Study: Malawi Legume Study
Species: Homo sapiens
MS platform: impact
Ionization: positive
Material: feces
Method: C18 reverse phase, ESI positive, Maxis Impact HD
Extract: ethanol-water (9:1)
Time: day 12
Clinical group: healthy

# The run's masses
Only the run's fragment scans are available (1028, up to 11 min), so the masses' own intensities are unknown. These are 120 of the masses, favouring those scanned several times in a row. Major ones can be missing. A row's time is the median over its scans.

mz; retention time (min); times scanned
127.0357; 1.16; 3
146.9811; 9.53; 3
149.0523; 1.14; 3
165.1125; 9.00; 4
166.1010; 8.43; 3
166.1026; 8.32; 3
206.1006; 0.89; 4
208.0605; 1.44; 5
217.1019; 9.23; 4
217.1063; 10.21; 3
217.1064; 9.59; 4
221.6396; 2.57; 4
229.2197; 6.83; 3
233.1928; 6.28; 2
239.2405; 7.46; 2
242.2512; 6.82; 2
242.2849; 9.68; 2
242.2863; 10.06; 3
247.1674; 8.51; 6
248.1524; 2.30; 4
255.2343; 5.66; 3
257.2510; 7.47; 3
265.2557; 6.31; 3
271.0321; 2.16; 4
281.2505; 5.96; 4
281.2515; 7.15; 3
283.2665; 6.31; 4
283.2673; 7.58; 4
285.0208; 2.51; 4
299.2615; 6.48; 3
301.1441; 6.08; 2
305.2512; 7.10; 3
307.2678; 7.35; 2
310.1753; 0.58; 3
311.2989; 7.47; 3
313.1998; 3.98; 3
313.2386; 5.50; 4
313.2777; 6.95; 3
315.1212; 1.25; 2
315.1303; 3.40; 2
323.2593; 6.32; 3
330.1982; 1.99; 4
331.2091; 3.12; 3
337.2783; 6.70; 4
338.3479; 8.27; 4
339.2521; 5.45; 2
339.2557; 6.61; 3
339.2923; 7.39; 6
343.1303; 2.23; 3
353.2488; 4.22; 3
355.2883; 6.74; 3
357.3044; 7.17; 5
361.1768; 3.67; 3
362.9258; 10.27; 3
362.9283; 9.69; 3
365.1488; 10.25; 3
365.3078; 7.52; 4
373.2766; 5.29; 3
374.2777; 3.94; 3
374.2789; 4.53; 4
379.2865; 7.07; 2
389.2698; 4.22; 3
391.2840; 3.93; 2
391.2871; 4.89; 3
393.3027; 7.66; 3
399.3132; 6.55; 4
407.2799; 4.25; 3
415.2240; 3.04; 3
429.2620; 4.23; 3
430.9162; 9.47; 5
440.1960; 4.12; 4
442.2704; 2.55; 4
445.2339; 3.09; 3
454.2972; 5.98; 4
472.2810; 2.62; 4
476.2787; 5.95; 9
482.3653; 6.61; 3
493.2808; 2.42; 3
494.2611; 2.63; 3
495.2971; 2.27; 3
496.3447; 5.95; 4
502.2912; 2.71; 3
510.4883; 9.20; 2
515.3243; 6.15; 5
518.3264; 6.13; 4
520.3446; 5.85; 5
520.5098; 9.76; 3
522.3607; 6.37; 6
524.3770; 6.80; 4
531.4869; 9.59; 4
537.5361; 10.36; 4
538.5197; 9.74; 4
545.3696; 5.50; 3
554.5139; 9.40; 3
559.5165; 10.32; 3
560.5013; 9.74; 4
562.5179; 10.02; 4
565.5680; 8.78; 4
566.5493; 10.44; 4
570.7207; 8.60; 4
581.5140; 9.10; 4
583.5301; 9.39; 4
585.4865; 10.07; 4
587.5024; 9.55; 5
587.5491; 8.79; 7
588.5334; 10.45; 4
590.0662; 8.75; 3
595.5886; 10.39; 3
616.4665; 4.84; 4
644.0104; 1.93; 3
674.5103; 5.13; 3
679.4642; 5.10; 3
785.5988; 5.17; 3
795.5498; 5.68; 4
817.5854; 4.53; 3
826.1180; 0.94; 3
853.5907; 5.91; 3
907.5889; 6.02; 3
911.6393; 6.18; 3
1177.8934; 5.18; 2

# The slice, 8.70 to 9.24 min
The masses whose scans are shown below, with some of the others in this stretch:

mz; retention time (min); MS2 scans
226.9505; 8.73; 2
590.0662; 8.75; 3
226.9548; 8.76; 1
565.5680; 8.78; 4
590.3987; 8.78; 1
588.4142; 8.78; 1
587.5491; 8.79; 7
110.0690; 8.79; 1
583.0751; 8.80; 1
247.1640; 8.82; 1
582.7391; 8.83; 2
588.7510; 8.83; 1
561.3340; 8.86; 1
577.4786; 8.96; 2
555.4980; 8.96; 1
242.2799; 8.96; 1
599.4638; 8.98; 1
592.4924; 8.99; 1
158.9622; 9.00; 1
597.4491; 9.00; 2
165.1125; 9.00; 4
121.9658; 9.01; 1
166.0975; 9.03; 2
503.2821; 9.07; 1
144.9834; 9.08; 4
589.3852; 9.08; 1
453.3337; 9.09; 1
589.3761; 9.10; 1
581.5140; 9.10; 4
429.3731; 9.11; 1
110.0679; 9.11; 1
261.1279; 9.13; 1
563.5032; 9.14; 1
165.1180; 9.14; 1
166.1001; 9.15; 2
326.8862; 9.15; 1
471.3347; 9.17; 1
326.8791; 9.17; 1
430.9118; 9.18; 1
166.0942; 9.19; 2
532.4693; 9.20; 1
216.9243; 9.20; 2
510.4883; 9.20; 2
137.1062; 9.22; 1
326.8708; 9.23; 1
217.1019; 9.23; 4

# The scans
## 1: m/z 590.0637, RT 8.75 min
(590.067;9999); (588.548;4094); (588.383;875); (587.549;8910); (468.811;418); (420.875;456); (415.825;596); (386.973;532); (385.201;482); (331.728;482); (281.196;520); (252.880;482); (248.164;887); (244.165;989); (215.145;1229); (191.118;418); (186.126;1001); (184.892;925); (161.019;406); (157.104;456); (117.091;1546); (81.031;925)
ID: Reads as inorganic or metal-containing ion. (p = 0.80)

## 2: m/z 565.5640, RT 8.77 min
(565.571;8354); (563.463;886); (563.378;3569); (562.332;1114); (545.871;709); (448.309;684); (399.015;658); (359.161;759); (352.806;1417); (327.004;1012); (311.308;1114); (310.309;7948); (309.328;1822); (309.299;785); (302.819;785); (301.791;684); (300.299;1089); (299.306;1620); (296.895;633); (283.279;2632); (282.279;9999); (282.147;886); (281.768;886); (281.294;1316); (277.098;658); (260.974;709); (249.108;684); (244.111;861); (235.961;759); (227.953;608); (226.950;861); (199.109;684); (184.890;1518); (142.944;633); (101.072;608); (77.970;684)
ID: Tentative composition C36H73N2O2+. A better scan would help confirm this. (p = 0.80).
Peak assignments: 565.571 = precursor | 311.308 = C19H39N2O+ | 310.309 = C20H40NO+ | 309.328 = C20H41N2+ | 299.306 = C18H39N2O+ | 282.279 = C18H36NO+ | 281.294 = C18H37N2+ | 101.072 = C4H9N2O+
Chance of each structure for C36H72N2O2 [M+H]+: N-[2-(hexadecanoylamino)ethyl]octadecanamide, CCCCCCCCCCCCCCCCCC(=O)NCCNC(=O)CCCCCCCCCCCCCCC, p=22% | N-[4-(hexadecanoylamino)butyl]hexadecanamide, CCCCCCCCCCCCCCCC(=O)NCCCCNC(=O)CCCCCCCCCCCCCCC, p=7% | not listed, p=71%

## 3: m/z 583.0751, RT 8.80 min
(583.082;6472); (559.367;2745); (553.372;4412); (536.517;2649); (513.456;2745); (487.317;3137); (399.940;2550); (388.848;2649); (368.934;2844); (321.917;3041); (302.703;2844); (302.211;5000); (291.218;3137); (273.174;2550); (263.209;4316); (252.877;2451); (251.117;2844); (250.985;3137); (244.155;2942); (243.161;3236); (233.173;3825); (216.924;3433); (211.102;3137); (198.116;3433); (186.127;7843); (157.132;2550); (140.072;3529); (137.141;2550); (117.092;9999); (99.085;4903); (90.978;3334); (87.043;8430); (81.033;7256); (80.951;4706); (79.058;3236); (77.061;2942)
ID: Reads as inorganic or metal-containing ion. A better scan would help confirm this. (p = 0.74)

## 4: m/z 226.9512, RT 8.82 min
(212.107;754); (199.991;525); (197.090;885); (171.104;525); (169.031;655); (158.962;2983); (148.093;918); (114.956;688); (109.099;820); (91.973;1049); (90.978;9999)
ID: Reads as salt cluster ion. A better scan would help confirm this. (p = 0.95)

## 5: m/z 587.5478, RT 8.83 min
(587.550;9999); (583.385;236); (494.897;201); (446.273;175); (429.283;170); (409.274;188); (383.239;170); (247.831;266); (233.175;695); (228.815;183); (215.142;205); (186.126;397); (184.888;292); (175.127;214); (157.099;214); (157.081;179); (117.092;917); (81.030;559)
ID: Tentative composition C36H72N2NaO2+. Another ion of the same compound would help confirm this. (p = 0.73).
Peak assignments: 587.550 = precursor | 117.092 = C6H13O2+ | 81.030 = C3H6NaO+

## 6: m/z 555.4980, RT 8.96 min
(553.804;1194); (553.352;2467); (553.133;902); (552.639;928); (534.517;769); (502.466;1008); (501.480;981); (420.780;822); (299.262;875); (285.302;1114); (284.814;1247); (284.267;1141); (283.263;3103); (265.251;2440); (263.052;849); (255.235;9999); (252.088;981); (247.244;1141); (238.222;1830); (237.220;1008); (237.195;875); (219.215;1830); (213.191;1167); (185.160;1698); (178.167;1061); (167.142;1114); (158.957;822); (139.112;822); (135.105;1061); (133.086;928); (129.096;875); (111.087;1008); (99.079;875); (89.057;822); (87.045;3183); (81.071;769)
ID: Tentative composition C34H67O5+. Much of the strong signal is not assigned to this ion.

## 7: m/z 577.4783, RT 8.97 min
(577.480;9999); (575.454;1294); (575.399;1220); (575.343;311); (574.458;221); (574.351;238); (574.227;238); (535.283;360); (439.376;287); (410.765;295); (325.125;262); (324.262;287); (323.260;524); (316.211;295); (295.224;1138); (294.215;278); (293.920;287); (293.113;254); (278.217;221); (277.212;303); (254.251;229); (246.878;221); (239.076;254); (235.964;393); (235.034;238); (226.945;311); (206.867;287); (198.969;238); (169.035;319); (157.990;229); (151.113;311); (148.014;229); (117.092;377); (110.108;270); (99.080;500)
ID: Tentative composition C34H66NaO5+. A better scan would help confirm this.

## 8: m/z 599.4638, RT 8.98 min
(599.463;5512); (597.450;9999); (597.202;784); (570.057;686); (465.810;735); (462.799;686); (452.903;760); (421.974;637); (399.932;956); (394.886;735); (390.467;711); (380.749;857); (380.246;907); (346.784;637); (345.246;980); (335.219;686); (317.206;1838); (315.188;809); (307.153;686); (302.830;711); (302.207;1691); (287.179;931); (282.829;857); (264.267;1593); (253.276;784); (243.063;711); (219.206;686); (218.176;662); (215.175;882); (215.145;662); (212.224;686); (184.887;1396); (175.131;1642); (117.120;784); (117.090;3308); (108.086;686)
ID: Tentative composition C38H63O5+. A better scan would help confirm this.

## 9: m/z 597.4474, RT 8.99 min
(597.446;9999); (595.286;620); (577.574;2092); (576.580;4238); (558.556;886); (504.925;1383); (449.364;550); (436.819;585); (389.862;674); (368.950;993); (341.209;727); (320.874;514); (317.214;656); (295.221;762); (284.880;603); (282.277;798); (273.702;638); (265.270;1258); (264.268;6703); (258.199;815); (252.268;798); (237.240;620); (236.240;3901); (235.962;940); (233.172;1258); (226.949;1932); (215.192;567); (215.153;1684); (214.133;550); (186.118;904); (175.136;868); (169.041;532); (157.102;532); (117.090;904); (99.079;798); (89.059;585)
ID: Tentative composition C36H62NaO5+. Another ion of the same compound would help confirm this. Much of the strong signal is not assigned to this ion.

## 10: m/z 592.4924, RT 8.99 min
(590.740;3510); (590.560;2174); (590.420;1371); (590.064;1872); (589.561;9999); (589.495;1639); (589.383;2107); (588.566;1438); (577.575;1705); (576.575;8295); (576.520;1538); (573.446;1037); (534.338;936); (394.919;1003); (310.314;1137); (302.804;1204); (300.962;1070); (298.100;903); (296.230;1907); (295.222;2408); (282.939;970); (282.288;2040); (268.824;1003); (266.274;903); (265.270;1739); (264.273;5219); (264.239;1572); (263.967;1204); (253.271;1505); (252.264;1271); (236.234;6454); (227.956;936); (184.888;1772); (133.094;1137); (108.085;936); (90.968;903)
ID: Tentative composition C36H66NO5+. A better scan would help confirm this. Much of the strong signal is not assigned to this ion.

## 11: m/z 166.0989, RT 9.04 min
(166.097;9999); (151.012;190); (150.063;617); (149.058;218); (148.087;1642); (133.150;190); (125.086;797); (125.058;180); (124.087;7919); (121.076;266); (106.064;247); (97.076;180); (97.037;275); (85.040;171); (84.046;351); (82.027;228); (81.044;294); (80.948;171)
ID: Ion C8H12N3O+, likely [M+H]+ of C8H11N3O; structure open. (p = 0.82).
Peak assignments: 166.097 = precursor | 148.087 = C8H10N3+ (loss of H2O) | 124.087 = C6H10N3+ (loss of C2H2O)
Chance of each structure for C8H11N3O [M+H]+: N-(2,4-diaminophenyl)acetamide, CC(=O)Nc1ccc(N)cc1N, p=6% | CC(=O)Nc1ccc(C)c(N)n1 (in silico), p=5% | CC(=O)Nc1nc(N)ccc1C (in silico), p=4% | CC(=O)Nc1cc(C)cc(N)n1 (in silico), p=4% | not listed, p=81%

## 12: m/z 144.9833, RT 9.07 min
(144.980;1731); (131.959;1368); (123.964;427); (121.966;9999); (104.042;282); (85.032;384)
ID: Tentative composition C5H2N2NaS+. A better scan would help confirm this. Much of the strong signal is not assigned to this ion.

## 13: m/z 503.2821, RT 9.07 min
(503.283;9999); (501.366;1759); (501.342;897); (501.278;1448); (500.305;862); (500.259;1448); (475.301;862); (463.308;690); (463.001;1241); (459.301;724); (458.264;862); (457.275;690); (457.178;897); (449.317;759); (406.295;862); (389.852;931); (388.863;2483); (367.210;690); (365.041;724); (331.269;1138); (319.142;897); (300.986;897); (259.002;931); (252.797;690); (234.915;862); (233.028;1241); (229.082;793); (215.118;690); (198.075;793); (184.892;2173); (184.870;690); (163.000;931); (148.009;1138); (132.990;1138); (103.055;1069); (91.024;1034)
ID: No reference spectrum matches. Formula: undetermined. Mass differences fit CH2O2 to 457.275. Fragments with one fitting formula: 103.055 C8H7+.

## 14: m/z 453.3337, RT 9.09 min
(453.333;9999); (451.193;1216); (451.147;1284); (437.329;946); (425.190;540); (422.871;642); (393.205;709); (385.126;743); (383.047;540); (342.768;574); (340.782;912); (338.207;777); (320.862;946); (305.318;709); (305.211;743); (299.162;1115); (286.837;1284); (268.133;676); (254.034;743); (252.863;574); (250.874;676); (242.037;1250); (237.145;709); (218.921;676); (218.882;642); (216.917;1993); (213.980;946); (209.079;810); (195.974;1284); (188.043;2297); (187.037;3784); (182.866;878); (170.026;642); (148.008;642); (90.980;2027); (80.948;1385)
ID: Tentative composition C30H45O3+. A better scan would help confirm this.

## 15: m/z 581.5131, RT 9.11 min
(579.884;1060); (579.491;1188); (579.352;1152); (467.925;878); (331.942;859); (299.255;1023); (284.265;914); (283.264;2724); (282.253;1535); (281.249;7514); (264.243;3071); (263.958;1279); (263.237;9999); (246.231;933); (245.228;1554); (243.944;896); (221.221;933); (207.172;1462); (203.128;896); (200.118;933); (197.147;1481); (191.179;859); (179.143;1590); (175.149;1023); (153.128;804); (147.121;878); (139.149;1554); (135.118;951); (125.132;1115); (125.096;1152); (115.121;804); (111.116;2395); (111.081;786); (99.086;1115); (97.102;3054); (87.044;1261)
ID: Ion C36H69O5+, likely [M+H]+ of C36H68O5; structure open. (p = 0.78). Class: Fatty Acyls.
Peak assignments: 283.264 = C18H35O2+ | 281.249 = C18H33O2+ | 263.237 = C18H31O+ | 245.228 = C18H29+ | 203.128 = C10H19O4+ | 191.179 = C14H23+ | 179.143 = C12H19O+ | 175.149 = C13H19+ | 153.128 = C10H17O+ | 139.149 = C10H19+ | 125.132 = C9H17+ | 125.096 = C8H13O+ | 111.116 = C8H15+ | 111.081 = C7H11O+ | 97.102 = C7H13+ | 87.044 = C4H7O2+
Chance of each structure for C36H68O5 [M+H]+: 12-[(Z,12R)-12-hydroxyoctadec-9-enoyl]oxyoctadecanoic acid, CCCCCCC(O)CC=CCCCCCCCC(=O)OC(CCCCCC)CCCCCCCCCCC(=O)O, p=19% | [(Z,12R)-12-hydroxyoctadec-9-enoyl] 12-hydroxyoctadecanoate, CCCCCCC(O)CC=CCCCCCCCC(=O)OC(=O)CCCCCCCCCCC(O)CCCCCC, p=6% | 10-[(E)-17-carboxyheptadec-6-en-9-yl]oxyoctadecanoic acid, CCCCCC=CCC(CCCCCCCCC(=O)O)OC(CCCCCCCC)CCCCCCCCC(=O)O, p=4% | not listed, p=71%

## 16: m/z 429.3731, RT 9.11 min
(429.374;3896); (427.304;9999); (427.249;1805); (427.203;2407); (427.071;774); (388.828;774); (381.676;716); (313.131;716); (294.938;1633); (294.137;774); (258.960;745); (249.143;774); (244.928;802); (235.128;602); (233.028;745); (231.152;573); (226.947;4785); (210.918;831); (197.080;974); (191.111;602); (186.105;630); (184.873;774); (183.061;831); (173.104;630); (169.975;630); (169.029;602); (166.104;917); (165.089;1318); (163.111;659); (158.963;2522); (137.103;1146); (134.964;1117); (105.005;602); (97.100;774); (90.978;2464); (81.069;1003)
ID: Composition C29H49O2+; not identified further. A better scan would help confirm this. Much of the strong signal is not assigned to this ion.

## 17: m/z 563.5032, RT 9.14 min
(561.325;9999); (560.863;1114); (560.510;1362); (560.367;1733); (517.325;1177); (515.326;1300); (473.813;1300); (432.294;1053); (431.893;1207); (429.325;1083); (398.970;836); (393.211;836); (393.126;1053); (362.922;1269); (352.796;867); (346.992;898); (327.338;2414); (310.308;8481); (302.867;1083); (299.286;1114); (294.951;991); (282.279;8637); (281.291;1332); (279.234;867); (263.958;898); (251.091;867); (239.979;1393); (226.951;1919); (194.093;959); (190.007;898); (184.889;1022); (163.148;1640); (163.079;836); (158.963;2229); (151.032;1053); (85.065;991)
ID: Composition C36H67O4+; not identified further. A better scan would help confirm this. Much of the strong signal is not assigned to this ion.

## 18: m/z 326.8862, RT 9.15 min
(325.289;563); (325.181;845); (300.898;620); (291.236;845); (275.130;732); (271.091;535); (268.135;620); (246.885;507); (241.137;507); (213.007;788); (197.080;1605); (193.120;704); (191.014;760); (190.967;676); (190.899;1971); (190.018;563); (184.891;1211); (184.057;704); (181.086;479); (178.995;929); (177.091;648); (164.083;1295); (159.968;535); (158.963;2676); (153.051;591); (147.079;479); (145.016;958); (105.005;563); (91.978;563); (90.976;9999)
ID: Reads as inorganic or metal-containing ion. A better scan would help confirm this. (p = 0.69)

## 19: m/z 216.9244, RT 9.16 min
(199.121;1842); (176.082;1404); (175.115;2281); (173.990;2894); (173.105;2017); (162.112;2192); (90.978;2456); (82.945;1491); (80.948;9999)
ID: Reads as inorganic or metal-containing ion. (p = 0.80)

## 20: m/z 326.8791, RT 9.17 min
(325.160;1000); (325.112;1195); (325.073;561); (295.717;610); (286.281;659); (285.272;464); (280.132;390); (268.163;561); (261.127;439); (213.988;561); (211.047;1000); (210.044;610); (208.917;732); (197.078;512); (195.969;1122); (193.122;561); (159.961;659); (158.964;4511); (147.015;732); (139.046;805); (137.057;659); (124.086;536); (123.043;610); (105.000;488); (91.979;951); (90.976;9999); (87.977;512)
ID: Likely salt cluster ion: C2H4O4Cl2F3Na3K+. A better scan would help confirm this. (p = 0.92)

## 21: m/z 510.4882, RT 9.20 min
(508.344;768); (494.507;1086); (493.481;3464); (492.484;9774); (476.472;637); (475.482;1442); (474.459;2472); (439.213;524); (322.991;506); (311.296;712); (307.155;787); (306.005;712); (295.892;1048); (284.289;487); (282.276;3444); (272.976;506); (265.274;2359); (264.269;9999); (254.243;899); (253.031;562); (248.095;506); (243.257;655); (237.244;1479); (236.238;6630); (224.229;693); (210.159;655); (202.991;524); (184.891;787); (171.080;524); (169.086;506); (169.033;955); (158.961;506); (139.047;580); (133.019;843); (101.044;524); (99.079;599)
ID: Fragments are those of a ceramide. Mass fits Cer 32:1;O2, C32H63NO3, as [M+H]+.
Peak assignments: 311.296 = C20H39O2+ | 264.269 = C18H34N+ | 236.238 = C16H30N+ | 169.086 = C9H13O3+

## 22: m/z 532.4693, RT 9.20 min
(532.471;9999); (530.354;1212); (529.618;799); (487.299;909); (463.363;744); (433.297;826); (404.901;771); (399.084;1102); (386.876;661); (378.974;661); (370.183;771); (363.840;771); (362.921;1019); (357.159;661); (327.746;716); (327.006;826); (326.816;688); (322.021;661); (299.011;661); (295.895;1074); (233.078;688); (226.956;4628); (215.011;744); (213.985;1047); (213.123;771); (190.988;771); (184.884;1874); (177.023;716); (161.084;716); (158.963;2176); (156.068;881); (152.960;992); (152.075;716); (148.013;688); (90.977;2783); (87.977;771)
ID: Elutes with scan 21, and the two masses fit one molecule, C32H63NO3, as [M+H]+ there and [M+Na]+ here. That would make the ion C32H63NNaO3+.

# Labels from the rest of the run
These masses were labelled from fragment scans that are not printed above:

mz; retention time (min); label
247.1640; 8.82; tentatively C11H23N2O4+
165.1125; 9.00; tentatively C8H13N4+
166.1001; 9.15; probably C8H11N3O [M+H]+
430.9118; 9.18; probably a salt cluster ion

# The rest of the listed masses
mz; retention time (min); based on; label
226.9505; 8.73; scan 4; probably a salt cluster ion
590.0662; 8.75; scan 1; probably an inorganic or metal-containing ion
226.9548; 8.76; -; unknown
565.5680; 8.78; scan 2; tentatively C36H73N2O2+
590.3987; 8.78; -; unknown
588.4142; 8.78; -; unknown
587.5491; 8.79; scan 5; tentatively C36H72N2NaO2+
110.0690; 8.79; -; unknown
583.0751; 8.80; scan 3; probably an inorganic or metal-containing ion
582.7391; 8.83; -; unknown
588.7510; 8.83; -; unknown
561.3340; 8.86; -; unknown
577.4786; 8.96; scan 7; tentatively C34H66NaO5+
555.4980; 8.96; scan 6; tentatively C34H67O5+ (the spectrum may be mixed)
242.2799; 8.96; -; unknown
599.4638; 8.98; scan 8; tentatively C38H63O5+
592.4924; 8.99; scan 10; tentatively C36H66NO5+ (the spectrum may be mixed)
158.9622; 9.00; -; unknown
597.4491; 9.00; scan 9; tentatively C36H62NaO5+ (the spectrum may be mixed)
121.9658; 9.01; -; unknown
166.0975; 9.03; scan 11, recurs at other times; probably C8H11N3O [M+H]+ (perhaps background, or a peak's tail)
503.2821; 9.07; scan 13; unknown
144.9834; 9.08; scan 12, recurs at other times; tentatively C5H2N2NaS+ (the spectrum may be mixed) (perhaps background, or a peak's tail)
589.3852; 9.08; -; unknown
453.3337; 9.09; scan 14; tentatively C30H45O3+
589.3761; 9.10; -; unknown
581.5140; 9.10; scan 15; probably C36H68O5 [M+H]+
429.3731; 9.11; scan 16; probably C29H49O2+ (the spectrum may be mixed)
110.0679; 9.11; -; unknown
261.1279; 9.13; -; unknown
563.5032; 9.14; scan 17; probably C36H67O4+ (the spectrum may be mixed)
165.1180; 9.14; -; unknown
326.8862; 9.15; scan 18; probably an inorganic or metal-containing ion
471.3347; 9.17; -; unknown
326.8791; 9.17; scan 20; probably a salt cluster ion
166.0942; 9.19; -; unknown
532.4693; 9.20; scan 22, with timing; probably [M+Na]+ of the molecule that gives 510.4883 (Cer 32:1;O2)
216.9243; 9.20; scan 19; probably an inorganic or metal-containing ion
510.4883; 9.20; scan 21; Cer 32:1;O2, C32H63NO3 [M+H]+
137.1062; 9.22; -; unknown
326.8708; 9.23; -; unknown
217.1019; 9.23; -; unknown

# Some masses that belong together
- At 9.20 min, 2 masses probably come from one molecule, Cer 32:1;O2 (C32H63NO3): 510.4883 [M+H]+ and 532.4693 [M+Na]+.